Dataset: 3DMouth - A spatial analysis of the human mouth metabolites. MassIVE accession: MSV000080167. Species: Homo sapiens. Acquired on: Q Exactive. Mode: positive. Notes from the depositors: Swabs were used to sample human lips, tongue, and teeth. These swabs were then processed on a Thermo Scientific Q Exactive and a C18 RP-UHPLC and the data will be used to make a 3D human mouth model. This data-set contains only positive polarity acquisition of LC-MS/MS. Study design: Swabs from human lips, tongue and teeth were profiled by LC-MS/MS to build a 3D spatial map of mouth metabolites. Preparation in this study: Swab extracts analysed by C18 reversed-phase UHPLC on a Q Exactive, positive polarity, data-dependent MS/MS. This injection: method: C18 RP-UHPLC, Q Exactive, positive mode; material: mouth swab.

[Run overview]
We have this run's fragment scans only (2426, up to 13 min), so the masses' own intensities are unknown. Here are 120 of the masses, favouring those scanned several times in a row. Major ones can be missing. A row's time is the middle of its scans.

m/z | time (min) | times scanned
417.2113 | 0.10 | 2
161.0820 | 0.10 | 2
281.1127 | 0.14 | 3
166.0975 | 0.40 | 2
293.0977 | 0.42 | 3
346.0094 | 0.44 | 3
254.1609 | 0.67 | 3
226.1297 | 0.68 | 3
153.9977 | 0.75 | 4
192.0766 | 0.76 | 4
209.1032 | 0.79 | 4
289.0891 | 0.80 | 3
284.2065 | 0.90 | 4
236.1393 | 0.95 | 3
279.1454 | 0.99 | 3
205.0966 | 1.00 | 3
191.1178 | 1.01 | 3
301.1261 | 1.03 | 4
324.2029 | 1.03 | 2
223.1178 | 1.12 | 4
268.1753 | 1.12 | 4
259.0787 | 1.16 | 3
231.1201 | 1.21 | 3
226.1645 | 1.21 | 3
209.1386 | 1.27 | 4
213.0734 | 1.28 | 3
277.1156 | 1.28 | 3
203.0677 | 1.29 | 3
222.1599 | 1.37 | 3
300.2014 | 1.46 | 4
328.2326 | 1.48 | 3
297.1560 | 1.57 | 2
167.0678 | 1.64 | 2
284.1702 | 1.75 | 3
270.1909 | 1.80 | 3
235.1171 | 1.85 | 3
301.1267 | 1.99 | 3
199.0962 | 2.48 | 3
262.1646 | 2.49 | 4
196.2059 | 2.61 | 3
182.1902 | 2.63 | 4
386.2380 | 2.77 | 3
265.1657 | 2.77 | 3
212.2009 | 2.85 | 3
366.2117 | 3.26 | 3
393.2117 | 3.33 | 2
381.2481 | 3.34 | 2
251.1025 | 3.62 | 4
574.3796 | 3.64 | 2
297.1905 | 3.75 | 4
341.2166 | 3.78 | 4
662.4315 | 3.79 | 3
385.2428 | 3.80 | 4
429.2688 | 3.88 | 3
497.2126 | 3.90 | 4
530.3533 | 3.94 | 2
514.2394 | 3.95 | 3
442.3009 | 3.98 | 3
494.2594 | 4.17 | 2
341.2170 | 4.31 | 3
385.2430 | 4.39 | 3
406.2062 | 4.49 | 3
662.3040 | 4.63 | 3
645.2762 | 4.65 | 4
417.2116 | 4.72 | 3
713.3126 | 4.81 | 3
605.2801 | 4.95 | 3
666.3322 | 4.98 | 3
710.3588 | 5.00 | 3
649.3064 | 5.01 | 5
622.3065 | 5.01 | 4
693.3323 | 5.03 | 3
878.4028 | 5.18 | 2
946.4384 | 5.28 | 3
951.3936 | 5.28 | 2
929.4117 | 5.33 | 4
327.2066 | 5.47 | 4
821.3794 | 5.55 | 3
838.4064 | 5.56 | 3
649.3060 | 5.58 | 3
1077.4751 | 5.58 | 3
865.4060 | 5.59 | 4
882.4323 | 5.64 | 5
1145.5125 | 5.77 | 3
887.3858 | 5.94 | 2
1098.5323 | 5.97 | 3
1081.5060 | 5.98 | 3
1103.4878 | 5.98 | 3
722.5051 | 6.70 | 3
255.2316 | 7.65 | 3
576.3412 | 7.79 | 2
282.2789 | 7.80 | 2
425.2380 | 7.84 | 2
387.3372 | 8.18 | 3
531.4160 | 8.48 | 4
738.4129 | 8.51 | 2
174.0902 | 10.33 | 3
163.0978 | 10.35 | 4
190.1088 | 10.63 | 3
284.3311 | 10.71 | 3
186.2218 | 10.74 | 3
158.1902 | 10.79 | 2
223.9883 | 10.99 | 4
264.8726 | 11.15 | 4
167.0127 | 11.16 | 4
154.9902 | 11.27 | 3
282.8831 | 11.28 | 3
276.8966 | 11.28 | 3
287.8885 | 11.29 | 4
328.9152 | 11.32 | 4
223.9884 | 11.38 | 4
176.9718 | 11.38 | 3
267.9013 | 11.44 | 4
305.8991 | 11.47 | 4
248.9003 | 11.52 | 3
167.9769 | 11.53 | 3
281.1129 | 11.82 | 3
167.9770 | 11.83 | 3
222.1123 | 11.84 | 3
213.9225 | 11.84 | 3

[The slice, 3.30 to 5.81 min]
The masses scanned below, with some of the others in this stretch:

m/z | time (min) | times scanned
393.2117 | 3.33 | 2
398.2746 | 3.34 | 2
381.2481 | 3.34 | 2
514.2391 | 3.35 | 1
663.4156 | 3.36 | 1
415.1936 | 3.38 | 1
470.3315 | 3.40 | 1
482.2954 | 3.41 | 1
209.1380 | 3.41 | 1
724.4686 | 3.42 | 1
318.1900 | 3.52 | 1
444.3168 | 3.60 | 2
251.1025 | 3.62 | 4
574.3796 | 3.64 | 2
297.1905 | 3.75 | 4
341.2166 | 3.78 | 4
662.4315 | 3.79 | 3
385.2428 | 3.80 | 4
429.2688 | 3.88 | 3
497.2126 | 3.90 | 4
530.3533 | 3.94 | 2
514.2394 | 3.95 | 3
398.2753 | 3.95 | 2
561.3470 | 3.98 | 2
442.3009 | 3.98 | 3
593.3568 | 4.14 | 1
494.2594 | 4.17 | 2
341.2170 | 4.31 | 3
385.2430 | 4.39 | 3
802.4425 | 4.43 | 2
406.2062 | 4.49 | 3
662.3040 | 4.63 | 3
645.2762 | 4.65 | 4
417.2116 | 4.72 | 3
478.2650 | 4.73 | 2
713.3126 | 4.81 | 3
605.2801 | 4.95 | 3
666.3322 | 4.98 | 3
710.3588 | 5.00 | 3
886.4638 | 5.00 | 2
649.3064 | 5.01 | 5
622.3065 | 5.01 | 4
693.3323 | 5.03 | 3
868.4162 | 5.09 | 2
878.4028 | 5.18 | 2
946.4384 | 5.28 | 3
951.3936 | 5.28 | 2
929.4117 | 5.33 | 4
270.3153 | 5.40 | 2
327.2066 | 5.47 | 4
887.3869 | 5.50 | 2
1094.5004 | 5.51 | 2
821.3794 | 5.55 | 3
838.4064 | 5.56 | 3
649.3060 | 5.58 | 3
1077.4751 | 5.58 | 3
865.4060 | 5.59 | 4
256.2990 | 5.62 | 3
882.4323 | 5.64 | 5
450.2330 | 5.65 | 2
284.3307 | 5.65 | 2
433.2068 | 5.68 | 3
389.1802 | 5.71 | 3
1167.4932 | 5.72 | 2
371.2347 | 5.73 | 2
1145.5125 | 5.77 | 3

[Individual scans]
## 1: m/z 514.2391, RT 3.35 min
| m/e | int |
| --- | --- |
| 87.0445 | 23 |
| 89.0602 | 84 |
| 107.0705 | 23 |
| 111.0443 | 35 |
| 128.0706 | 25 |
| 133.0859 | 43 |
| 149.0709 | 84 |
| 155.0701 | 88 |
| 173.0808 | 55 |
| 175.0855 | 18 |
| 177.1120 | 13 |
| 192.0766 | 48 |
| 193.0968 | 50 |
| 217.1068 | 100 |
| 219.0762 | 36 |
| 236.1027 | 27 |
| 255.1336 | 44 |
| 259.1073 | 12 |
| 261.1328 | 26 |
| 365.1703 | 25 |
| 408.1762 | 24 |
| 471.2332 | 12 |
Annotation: Ion C23H36N3O10+, likely [M+H]+ of C23H35N3O10; structure open.
Annotated peaks:
471.2332 = C22H35N2O9+ (loss of HNCO)
408.1762 = C19H26N3O7+ (loss of C4H10O3)
365.1703 = C18H25N2O6+ (loss of C5H11NO4)
259.1073 = C14H15N2O3+
255.1336 = C12H19N2O4+
236.1027 = C11H14N3O3+
219.0762 = C11H11N2O3+
217.1068 = C10H17O5+
193.0968 = C10H13N2O2+
192.0766 = C9H10N3O2+
177.1120 = C8H17O4+
173.0808 = C8H13O4+
149.0709 = C8H9N2O+
128.0706 = C6H10NO2+
111.0443 = C6H7O2+
107.0705 = C4H11O3+
89.0602 = C4H9O2+
87.0445 = C4H7O2+

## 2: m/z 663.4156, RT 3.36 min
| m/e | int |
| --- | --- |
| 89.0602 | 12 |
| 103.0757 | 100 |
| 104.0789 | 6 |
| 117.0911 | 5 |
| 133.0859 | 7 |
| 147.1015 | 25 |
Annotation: Tentatively COCCOCCOCCOCCOCCOCCOCCOCCOCCOCCOCCOCCOCCOCCOC (C30H62O15, [M+H]+).
Annotated peaks:
147.1015 = C7H15O3+
117.0911 = C6H13O2+
103.0757 = C5H11O2+
89.0602 = C4H9O2+
Candidates for C30H62O15 [M+H]+, with the chance of each:
COCCOCCOCCOCCOCCOCCOCCOCCOCCOCCOCCOCCOCCOCCOC, p=61%
none of these, p=39%

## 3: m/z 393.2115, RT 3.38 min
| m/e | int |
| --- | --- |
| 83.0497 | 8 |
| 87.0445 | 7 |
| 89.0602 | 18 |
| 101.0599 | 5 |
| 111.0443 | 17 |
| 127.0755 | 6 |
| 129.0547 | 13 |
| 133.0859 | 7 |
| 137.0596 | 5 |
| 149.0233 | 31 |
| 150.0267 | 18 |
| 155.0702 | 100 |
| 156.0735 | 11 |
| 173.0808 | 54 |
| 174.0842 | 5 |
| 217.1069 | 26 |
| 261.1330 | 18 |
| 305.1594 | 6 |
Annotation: Ion C18H33O9+, likely [M+H]+ of C18H32O9; structure open.
Annotated peaks:
305.1594 = C14H25O7+ (loss of C4H8O2)
261.1330 = C12H21O6+ (loss of C6H12O3)
217.1069 = C10H17O5+ (loss of C8H16O4)
173.0808 = C8H13O4+
149.0233 = C8H5O3+
137.0596 = C8H9O2+
129.0547 = C6H9O3+
127.0755 = C7H11O2+
111.0443 = C6H7O2+
101.0599 = C5H9O2+
89.0602 = C4H9O2+
87.0445 = C4H7O2+
83.0497 = C5H7O+

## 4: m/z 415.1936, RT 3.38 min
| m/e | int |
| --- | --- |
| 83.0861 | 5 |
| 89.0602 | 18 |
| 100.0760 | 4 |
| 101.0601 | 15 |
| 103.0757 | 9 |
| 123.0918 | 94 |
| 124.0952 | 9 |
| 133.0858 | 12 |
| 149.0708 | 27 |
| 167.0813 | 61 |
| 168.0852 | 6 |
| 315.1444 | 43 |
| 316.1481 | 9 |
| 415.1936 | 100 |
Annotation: Appears at about the same time as scan 3, and the two masses fit one molecule, C18H32O9, as [M+H]+ there and [M+Na]+ here. The ion is then C18H32NaO9+.

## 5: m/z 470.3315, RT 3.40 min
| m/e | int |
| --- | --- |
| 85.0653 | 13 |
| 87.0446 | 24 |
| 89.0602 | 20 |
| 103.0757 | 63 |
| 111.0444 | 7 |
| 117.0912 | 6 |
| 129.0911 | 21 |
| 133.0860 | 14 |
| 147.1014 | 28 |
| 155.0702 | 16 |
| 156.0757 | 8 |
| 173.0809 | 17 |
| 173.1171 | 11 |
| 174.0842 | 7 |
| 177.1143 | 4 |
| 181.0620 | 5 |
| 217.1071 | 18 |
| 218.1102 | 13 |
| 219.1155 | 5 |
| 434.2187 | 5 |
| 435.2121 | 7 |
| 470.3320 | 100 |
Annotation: Tentative composition C22H48NO9+. Another ion of the same compound would help confirm this.
Annotated peaks:
470.3320 = precursor
217.1071 = C10H17O5+
173.1171 = C9H17O3+
173.0809 = C8H13O4+
147.1014 = C7H15O3+
129.0911 = C7H13O2+
117.0912 = C6H13O2+
111.0444 = C6H7O2+
103.0757 = C5H11O2+
89.0602 = C4H9O2+
87.0446 = C4H7O2+
85.0653 = C5H9O+

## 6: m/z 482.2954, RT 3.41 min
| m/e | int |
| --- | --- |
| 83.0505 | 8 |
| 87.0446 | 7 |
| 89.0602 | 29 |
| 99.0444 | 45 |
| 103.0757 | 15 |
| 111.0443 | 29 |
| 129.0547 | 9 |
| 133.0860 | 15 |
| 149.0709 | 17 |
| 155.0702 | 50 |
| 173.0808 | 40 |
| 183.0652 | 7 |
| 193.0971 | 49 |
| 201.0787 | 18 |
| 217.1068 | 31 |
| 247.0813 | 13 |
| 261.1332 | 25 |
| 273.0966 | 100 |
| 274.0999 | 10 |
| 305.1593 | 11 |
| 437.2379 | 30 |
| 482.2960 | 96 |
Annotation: Tentative composition C22H44NO10+.
Annotated peaks:
482.2960 = precursor
437.2379 = C20H37O10+ (loss of C2H7N)
305.1593 = C14H25O7+ (loss of C8H19NO3)
261.1332 = C12H21O6+
247.0813 = C10H15O7+
217.1068 = C10H17O5+
201.0787 = C12H11NO2+•
183.0652 = C9H11O4+
173.0808 = C8H13O4+
129.0547 = C6H9O3+
111.0443 = C6H7O2+
103.0757 = C5H11O2+
99.0444 = C5H7O2+
89.0602 = C4H9O2+
87.0446 = C4H7O2+

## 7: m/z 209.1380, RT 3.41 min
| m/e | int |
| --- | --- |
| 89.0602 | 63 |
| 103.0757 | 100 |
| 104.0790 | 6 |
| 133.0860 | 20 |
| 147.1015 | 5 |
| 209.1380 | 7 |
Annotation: Tentatively COCCOCCOCCOCCO or a related isomer (C9H20O5, [M+H]+).
Annotated peaks:
209.1380 = precursor
147.1015 = C7H15O3+ (loss of C2H6O2)
103.0757 = C5H11O2+ (loss of C4H10O3)
89.0602 = C4H9O2+ (loss of C5H12O3)
Candidates for C9H20O5 [M+H]+, with the chance of each:
COCCOCCOCCOCCO, p=50%
none of these, p=50%

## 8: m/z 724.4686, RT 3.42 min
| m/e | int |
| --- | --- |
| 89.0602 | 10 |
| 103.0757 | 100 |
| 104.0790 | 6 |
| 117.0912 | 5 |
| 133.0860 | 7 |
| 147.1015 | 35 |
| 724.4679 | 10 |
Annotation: Tentatively COCCOCCOCCOCCOCCOCCOCCOCCOCCOCCOCCOCCOCCOCCOCCOC (C32H66O16, [M+NH4]+).
Annotated peaks:
724.4679 = precursor
147.1015 = C7H15O3+
117.0912 = C6H13O2+
103.0757 = C5H11O2+
89.0602 = C4H9O2+
Candidates for C32H66O16 [M+NH4]+, with the chance of each:
COCCOCCOCCOCCOCCOCCOCCOCCOCCOCCOCCOCCOCCOCCOCCOC, p=67%
none of these, p=33%

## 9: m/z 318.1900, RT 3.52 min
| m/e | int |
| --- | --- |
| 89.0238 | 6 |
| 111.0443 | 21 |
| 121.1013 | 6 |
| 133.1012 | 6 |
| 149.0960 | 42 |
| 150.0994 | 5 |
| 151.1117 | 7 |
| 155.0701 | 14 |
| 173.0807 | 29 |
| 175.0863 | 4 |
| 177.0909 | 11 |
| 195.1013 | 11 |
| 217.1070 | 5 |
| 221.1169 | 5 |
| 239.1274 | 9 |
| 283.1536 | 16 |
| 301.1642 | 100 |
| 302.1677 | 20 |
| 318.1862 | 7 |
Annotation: Tentative composition C15H28NO6+.
Annotated peaks:
301.1642 = C15H25O6+ (loss of NH3)
283.1536 = C15H23O5+ (loss of H2O + NH3)
239.1274 = C13H19O4+
221.1169 = C13H17O3+
217.1070 = C10H17O5+ (loss of C5H11NO)
173.0807 = C8H13O4+ (loss of C7H15NO2)
151.1117 = C10H15O+ (loss of C5H13NO5)
149.0960 = C10H13O+
121.1013 = C9H13+ (loss of C6H15NO6)
111.0443 = C6H7O2+
89.0238 = C3H5O3+

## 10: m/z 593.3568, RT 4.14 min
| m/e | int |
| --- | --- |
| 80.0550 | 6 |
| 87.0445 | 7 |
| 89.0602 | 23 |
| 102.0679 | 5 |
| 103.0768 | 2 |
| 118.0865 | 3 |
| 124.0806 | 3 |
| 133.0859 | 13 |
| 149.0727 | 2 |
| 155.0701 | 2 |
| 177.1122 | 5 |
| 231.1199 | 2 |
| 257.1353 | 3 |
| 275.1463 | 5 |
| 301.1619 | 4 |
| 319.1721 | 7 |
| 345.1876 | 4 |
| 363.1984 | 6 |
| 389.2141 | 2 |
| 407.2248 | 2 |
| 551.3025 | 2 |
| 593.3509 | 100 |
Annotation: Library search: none. Formula: undetermined. Small ions: 118.0865 C5H12NO2+, 89.0602 C4H9O2+, 87.0445 C4H7O2+.

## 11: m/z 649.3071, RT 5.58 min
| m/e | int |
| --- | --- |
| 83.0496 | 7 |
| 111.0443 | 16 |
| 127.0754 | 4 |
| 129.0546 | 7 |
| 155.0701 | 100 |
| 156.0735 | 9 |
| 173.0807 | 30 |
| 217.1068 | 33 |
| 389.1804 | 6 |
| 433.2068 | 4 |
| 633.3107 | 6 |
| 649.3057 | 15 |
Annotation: Tentative composition C30H49O15+.
Annotated peaks:
649.3057 = precursor
433.2068 = C20H33O10+
389.1804 = C18H29O9+
217.1068 = C10H17O5+
173.0807 = C8H13O4+
129.0546 = C6H9O3+
127.0754 = C7H11O2+
111.0443 = C6H7O2+
83.0496 = C5H7O+
Candidates for C30H48O15 [M+H]+, with the chance of each:
O=C1CCCCC(=O)OCCOCCOC(=O)CCCCC(=O)OCCOCCOC(=O)CCCCC(=O)OCCOCCO1 (in silico), p=22%
none of these, p=78%

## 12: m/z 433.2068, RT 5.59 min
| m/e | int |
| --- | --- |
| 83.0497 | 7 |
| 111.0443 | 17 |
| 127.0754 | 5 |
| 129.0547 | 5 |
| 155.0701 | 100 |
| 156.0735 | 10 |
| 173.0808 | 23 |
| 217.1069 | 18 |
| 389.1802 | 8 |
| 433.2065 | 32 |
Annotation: Tentatively 1,4,7,14,17,20-hexaoxacyclohexacosane-8,13,21,26-tetrone, O=C1CCCCC(=O)OCCOCCOC(=O)CCCCC(=O)OCCOCCO1 (C20H32O10, [M+H]+).
Annotated peaks:
433.2065 = precursor
389.1802 = C18H29O9+ (loss of C2H4O)
217.1069 = C10H17O5+
173.0808 = C8H13O4+
129.0547 = C6H9O3+
127.0754 = C7H11O2+
111.0443 = C6H7O2+
83.0497 = C5H7O+
Candidates for C20H32O10 [M+H]+, with the chance of each:
1,4,7,14,17,20-hexaoxacyclohexacosane-8,13,21,26-tetrone, O=C1CCCCC(=O)OCCOCCOC(=O)CCCCC(=O)OCCOCCO1, p=67%
none of these, p=33%

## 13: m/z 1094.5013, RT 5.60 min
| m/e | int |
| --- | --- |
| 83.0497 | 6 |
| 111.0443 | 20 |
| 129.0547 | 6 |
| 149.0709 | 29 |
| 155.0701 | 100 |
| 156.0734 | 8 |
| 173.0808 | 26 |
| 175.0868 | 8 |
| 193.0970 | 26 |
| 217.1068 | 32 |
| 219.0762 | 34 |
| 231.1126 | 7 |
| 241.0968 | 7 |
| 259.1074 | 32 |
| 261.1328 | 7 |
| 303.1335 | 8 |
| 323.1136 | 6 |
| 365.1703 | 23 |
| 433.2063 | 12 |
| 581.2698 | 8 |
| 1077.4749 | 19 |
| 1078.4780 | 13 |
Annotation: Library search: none. Formula: undetermined. Precursor loses NH3 to 1077.4749. Small ions: 83.0497 C5H7O+.

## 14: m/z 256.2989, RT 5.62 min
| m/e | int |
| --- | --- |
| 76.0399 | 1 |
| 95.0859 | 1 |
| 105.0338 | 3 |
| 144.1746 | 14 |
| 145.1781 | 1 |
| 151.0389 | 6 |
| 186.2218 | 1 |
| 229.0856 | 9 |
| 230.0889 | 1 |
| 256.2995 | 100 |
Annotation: Tentative composition C17H38N+.

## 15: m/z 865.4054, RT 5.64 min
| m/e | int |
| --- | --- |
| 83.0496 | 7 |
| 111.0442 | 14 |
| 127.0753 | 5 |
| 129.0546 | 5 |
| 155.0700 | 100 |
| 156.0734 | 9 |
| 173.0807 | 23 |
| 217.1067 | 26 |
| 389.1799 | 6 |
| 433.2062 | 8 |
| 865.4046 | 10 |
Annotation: Tentative composition C40H65O20+.
Annotated peaks:
865.4046 = precursor
433.2062 = C20H33O10+
389.1799 = C18H29O9+
217.1067 = C10H17O5+
173.0807 = C8H13O4+
129.0546 = C6H9O3+
127.0753 = C7H11O2+
111.0442 = C6H7O2+
83.0496 = C5H7O+

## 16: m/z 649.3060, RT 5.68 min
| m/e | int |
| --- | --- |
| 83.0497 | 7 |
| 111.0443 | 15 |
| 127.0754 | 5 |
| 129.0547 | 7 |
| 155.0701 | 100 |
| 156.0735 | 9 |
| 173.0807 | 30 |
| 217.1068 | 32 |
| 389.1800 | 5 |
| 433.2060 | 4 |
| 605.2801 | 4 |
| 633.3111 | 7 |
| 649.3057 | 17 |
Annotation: Tentative composition C30H49O15+.
Annotated peaks:
649.3057 = precursor
605.2801 = C28H45O14+ (loss of C2H4O)
433.2060 = C20H33O10+
389.1800 = C18H29O9+
217.1068 = C10H17O5+
173.0807 = C8H13O4+
129.0547 = C6H9O3+
127.0754 = C7H11O2+
111.0443 = C6H7O2+
83.0497 = C5H7O+
Candidates for C30H48O15 [M+H]+, with the chance of each:
O=C1CCCCC(=O)OCCOCCOC(=O)CCCCC(=O)OCCOCCOC(=O)CCCCC(=O)OCCOCCO1 (in silico), p=22%
none of these, p=78%

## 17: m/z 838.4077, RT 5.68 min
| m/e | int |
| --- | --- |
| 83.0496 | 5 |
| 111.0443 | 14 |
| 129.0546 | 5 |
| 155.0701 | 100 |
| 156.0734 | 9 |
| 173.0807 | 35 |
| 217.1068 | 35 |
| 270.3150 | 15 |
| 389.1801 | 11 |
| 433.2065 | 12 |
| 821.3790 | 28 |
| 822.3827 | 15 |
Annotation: Ion C38H64NO19+, likely [M+NH4]+ of C38H60O19; structure open.
Annotated peaks:
822.3827 = C37H60NO19+ (loss of CH4)
821.3790 = C38H61O19+ (loss of NH3)
433.2065 = C20H33O10+
389.1801 = C18H29O9+
270.3150 = C18H40N+
217.1068 = C10H17O5+
173.0807 = C8H13O4+
129.0546 = C6H9O3+
111.0443 = C6H7O2+
83.0496 = C5H7O+

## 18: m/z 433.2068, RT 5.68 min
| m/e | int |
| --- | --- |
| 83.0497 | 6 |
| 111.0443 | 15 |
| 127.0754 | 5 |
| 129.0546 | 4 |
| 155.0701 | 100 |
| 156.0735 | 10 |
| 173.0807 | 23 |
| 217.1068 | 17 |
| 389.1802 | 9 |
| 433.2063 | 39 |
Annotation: Tentatively 1,4,7,14,17,20-hexaoxacyclohexacosane-8,13,21,26-tetrone, O=C1CCCCC(=O)OCCOCCOC(=O)CCCCC(=O)OCCOCCO1 (C20H32O10, [M+H]+). Class: Carboxylic acids and derivatives.
Annotated peaks:
433.2063 = precursor
389.1802 = C18H29O9+ (loss of C2H4O)
217.1068 = C10H17O5+
173.0807 = C8H13O4+
129.0546 = C6H9O3+
127.0754 = C7H11O2+
111.0443 = C6H7O2+
83.0497 = C5H7O+
Candidates for C20H32O10 [M+H]+, with the chance of each:
1,4,7,14,17,20-hexaoxacyclohexacosane-8,13,21,26-tetrone, O=C1CCCCC(=O)OCCOCCOC(=O)CCCCC(=O)OCCOCCO1, p=67%
none of these, p=33%

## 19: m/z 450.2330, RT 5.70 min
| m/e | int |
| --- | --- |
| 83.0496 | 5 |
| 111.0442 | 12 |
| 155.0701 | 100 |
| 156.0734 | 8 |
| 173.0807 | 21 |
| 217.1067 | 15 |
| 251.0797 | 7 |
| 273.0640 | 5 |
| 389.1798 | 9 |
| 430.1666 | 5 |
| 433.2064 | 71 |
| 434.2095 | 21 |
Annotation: Likely 1,4,7,14,17,20-hexaoxacyclohexacosane-8,13,21,26-tetrone, O=C1CCCCC(=O)OCCOCCOC(=O)CCCCC(=O)OCCOCCO1 (C20H32O10, [M+NH4]+).
Annotated peaks:
433.2064 = C20H33O10+ (loss of NH3)
389.1798 = C18H29O9+ (loss of C2H7NO)
217.1067 = C10H17O5+
173.0807 = C8H13O4+
111.0442 = C6H7O2+
83.0496 = C5H7O+
Candidates for C20H32O10 [M+NH4]+, with the chance of each:
1,4,7,14,17,20-hexaoxacyclohexacosane-8,13,21,26-tetrone, O=C1CCCCC(=O)OCCOCCOC(=O)CCCCC(=O)OCCOCCO1, p=74%
none of these, p=26%

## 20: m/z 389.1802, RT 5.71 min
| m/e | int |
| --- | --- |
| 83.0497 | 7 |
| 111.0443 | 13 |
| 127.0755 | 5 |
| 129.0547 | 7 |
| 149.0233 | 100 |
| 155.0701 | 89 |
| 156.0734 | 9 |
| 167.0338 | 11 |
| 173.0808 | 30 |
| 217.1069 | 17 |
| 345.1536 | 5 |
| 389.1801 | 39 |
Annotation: Tentatively 1,4,7,14,17-pentaoxacyclotricosane-8,13,18,23-tetrone, O=C1CCCCC(=O)OCCOC(=O)CCCCC(=O)OCCOCCO1 (C18H28O9, [M+H]+).
Annotated peaks:
389.1801 = precursor
345.1536 = C16H25O8+ (loss of C2H4O)
217.1069 = C10H17O5+ (loss of C8H12O4)
173.0808 = C8H13O4+
167.0338 = C8H7O4+
149.0233 = C8H5O3+
129.0547 = C6H9O3+
127.0755 = C7H11O2+
111.0443 = C6H7O2+
83.0497 = C5H7O+
Candidates for C18H28O9 [M+H]+, with the chance of each:
1,4,7,14,17-pentaoxacyclotricosane-8,13,18,23-tetrone, O=C1CCCCC(=O)OCCOC(=O)CCCCC(=O)OCCOCCO1, p=65%
none of these, p=35%

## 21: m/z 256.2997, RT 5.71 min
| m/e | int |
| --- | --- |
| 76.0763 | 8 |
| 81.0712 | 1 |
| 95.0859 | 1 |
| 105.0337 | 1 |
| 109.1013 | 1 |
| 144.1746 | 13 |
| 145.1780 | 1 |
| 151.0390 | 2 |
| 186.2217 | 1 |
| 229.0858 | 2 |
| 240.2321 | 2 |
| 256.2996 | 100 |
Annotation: Ion formula C17H38N+; adduct and structure open.

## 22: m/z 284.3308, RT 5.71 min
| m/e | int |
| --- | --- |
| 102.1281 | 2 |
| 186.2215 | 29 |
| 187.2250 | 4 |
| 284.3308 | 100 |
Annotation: Tentative composition C19H42N+.
Annotated peaks:
284.3308 = precursor
186.2215 = C12H28N+ (loss of C7H14)
102.1281 = C6H16N+ (loss of C13H26)

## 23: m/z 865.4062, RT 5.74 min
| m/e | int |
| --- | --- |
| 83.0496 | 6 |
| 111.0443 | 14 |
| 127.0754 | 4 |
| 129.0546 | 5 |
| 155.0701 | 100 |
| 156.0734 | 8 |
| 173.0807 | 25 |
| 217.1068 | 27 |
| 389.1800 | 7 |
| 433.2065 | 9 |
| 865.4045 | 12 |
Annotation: Ion C40H65O20+, likely [M+H]+ of C40H64O20; structure open.
Annotated peaks:
865.4045 = precursor
433.2065 = C20H33O10+
389.1800 = C18H29O9+
217.1068 = C10H17O5+
173.0807 = C8H13O4+
129.0546 = C6H9O3+
127.0754 = C7H11O2+
111.0443 = C6H7O2+
83.0496 = C5H7O+
Candidates for C40H64O20 [M+H]+, with the chance of each:
O=C1CCCCC(=O)OCCOCCOC(=O)CCCCC(=O)OCCOCCOC(=O)CCCCC(=O)OCCOCCOC(=O)CCCCC(=O)OCCOCCO1 (in silico), p=20%
none of these, p=80%

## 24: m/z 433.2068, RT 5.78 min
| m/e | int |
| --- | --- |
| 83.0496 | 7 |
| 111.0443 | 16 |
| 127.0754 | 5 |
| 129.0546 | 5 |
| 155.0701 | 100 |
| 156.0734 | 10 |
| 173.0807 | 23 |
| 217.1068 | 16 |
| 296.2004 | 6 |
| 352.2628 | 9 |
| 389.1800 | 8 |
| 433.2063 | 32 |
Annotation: Tentatively 1,4,7,14,17,20-hexaoxacyclohexacosane-8,13,21,26-tetrone, O=C1CCCCC(=O)OCCOCCOC(=O)CCCCC(=O)OCCOCCO1 (C20H32O10, [M+H]+). Class: Carboxylic acids and derivatives.
Annotated peaks:
433.2063 = precursor
389.1800 = C18H29O9+ (loss of C2H4O)
217.1068 = C10H17O5+
173.0807 = C8H13O4+
129.0546 = C6H9O3+
127.0754 = C7H11O2+
111.0443 = C6H7O2+
83.0496 = C5H7O+
Candidates for C20H32O10 [M+H]+, with the chance of each:
1,4,7,14,17,20-hexaoxacyclohexacosane-8,13,21,26-tetrone, O=C1CCCCC(=O)OCCOCCOC(=O)CCCCC(=O)OCCOCCO1, p=67%
none of these, p=33%

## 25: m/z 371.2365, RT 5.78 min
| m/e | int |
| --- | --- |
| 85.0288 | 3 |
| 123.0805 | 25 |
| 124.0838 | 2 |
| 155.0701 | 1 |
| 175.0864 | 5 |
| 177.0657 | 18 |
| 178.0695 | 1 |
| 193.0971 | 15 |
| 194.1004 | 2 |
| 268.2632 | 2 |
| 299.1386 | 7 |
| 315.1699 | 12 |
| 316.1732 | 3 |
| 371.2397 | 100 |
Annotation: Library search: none. Ranked ion formulas (unconfirmed): C19H35N2O3S+, score 0.27. Small ions: 85.0288 C4H5O2+.

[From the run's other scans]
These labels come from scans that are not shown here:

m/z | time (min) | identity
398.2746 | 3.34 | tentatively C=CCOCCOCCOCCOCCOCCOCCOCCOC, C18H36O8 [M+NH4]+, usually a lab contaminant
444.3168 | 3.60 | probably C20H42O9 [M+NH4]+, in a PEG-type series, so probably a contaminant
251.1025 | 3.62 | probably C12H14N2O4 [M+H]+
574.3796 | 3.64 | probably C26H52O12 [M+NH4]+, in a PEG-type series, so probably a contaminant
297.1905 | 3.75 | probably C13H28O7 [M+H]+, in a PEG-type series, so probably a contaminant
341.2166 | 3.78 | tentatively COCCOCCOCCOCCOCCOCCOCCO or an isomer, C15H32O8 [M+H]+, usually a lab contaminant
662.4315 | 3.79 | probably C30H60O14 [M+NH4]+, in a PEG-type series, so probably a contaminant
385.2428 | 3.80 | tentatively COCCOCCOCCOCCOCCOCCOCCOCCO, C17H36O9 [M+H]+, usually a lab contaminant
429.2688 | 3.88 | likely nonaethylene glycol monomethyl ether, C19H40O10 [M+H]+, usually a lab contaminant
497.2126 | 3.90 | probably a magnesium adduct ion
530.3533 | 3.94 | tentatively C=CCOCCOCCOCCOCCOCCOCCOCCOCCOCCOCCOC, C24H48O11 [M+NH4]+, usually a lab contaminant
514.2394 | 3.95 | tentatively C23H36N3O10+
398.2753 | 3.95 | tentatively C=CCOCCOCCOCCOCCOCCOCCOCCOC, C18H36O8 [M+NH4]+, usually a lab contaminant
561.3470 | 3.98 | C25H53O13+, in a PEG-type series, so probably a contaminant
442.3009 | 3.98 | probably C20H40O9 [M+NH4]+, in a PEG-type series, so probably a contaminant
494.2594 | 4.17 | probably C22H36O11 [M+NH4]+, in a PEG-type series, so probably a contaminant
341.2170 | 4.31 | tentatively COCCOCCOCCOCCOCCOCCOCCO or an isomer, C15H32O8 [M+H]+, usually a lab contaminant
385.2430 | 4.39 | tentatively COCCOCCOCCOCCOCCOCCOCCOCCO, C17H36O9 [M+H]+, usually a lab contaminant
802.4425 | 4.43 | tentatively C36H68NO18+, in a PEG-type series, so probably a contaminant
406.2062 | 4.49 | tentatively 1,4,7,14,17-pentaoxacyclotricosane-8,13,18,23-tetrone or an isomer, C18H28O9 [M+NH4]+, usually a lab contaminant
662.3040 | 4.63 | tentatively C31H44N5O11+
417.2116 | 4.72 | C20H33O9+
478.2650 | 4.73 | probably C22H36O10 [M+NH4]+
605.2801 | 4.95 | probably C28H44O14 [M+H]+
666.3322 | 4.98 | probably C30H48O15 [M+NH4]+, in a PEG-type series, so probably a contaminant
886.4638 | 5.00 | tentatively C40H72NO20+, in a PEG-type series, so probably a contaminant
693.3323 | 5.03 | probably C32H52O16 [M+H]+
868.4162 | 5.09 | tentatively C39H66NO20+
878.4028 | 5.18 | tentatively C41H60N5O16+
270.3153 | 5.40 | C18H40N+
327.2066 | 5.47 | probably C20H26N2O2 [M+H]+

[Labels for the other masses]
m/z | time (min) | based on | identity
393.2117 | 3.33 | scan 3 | probably C18H32O9 [M+H]+, in a PEG-type series, so probably a contaminant
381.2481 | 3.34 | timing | probably [M+H]+ of the molecule that gives 398.2746 (tentatively C=CCOCCOCCOCCOCCOCCOCCOCCOC), usually a lab contaminant
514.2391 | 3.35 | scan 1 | probably C23H35N3O10 [M+H]+
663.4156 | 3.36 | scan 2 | tentatively COCCOCCOCCOCCOCCOCCOCCOCCOCCOCCOCCOCCOCCOCCOC, C30H62O15 [M+H]+, usually a lab contaminant
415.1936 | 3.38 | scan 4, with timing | probably [M+Na]+ of the molecule that gives 393.2117 (C18H32O9), in a PEG-type series, so probably a contaminant
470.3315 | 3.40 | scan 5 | tentatively C22H48NO9+, in a PEG-type series, so probably a contaminant
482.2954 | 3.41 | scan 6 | tentatively C22H44NO10+, in a PEG-type series, so probably a contaminant
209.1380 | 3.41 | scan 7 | tentatively COCCOCCOCCOCCO or an isomer, C9H20O5 [M+H]+, usually a lab contaminant
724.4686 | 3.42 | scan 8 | tentatively COCCOCCOCCOCCOCCOCCOCCOCCOCCOCCOCCOCCOCCOCCOCCOC, C32H66O16 [M+NH4]+, usually a lab contaminant
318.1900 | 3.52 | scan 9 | tentatively C15H28NO6+
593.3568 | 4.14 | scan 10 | unassigned
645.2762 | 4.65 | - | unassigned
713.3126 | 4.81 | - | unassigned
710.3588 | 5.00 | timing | probably [M+NH4]+ of the molecule that gives 693.3323 (C32H52O16)
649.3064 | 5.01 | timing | probably [M+H]+ of the molecule that gives 666.3322 (C30H48O15), in a PEG-type series, so probably a contaminant
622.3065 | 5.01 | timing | probably [M+NH4]+ of the molecule that gives 605.2801 (C28H44O14)
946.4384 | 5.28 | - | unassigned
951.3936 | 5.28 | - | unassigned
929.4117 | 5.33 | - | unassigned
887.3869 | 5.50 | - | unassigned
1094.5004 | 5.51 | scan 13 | unassigned
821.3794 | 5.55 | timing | probably [M+H]+ of the molecule that gives 838.4064 (C38H60O19)
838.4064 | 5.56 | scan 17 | probably C38H60O19 [M+NH4]+
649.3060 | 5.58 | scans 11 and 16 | tentatively C30H49O15+
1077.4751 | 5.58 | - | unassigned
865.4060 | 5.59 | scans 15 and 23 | probably C40H64O20 [M+H]+
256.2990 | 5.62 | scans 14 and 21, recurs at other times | tentatively C17H38N+ (perhaps background, or a peak's tail)
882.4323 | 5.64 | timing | probably [M+NH4]+ of the molecule that gives 865.4060 (C40H64O20)
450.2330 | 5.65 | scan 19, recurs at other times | likely 1,4,7,14,17,20-hexaoxacyclohexacosane-8,13,21,26-tetrone, C20H32O10 [M+NH4]+, usually a lab contaminant (perhaps background, or a peak's tail)
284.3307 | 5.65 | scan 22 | tentatively C19H42N+
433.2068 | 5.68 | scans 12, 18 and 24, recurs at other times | tentatively 1,4,7,14,17,20-hexaoxacyclohexacosane-8,13,21,26-tetrone, C20H32O10 [M+H]+, usually a lab contaminant (perhaps background, or a peak's tail)
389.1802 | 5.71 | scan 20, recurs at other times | tentatively 1,4,7,14,17-pentaoxacyclotricosane-8,13,18,23-tetrone, C18H28O9 [M+H]+, usually a lab contaminant (perhaps background, or a peak's tail)
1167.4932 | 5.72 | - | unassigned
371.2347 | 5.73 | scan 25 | unassigned
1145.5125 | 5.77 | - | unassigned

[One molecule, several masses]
- At 3.33 min, 2 masses probably come from one molecule, C18H32O9, in a PEG-type series, so probably a contaminant: 393.2117 [M+H]+ and 415.1936 [M+Na]+.
- At 3.34 min, 2 masses probably come from one molecule, tentatively C=CCOCCOCCOCCOCCOCCOCCOCCOC (C18H36O8), usually a lab contaminant: 398.2746 [M+NH4]+ and 381.2481 [M+H]+.
- At 4.95 min, 2 masses probably come from one molecule, C28H44O14: 605.2801 [M+H]+ and 622.3065 [M+NH4]+.
- At 4.98 min, 2 masses probably come from one molecule, C30H48O15, in a PEG-type series, so probably a contaminant: 666.3322 [M+NH4]+ and 649.3064 [M+H]+.
- At 5.03 min, 2 masses probably come from one molecule, C32H52O16: 693.3323 [M+H]+ and 710.3588 [M+NH4]+.
- At 5.56 min, 2 masses probably come from one molecule, C38H60O19: 838.4064 [M+NH4]+ and 821.3794 [M+H]+.
- At 5.59 min, 2 masses probably come from one molecule, C40H64O20: 865.4060 [M+H]+ and 882.4323 [M+NH4]+.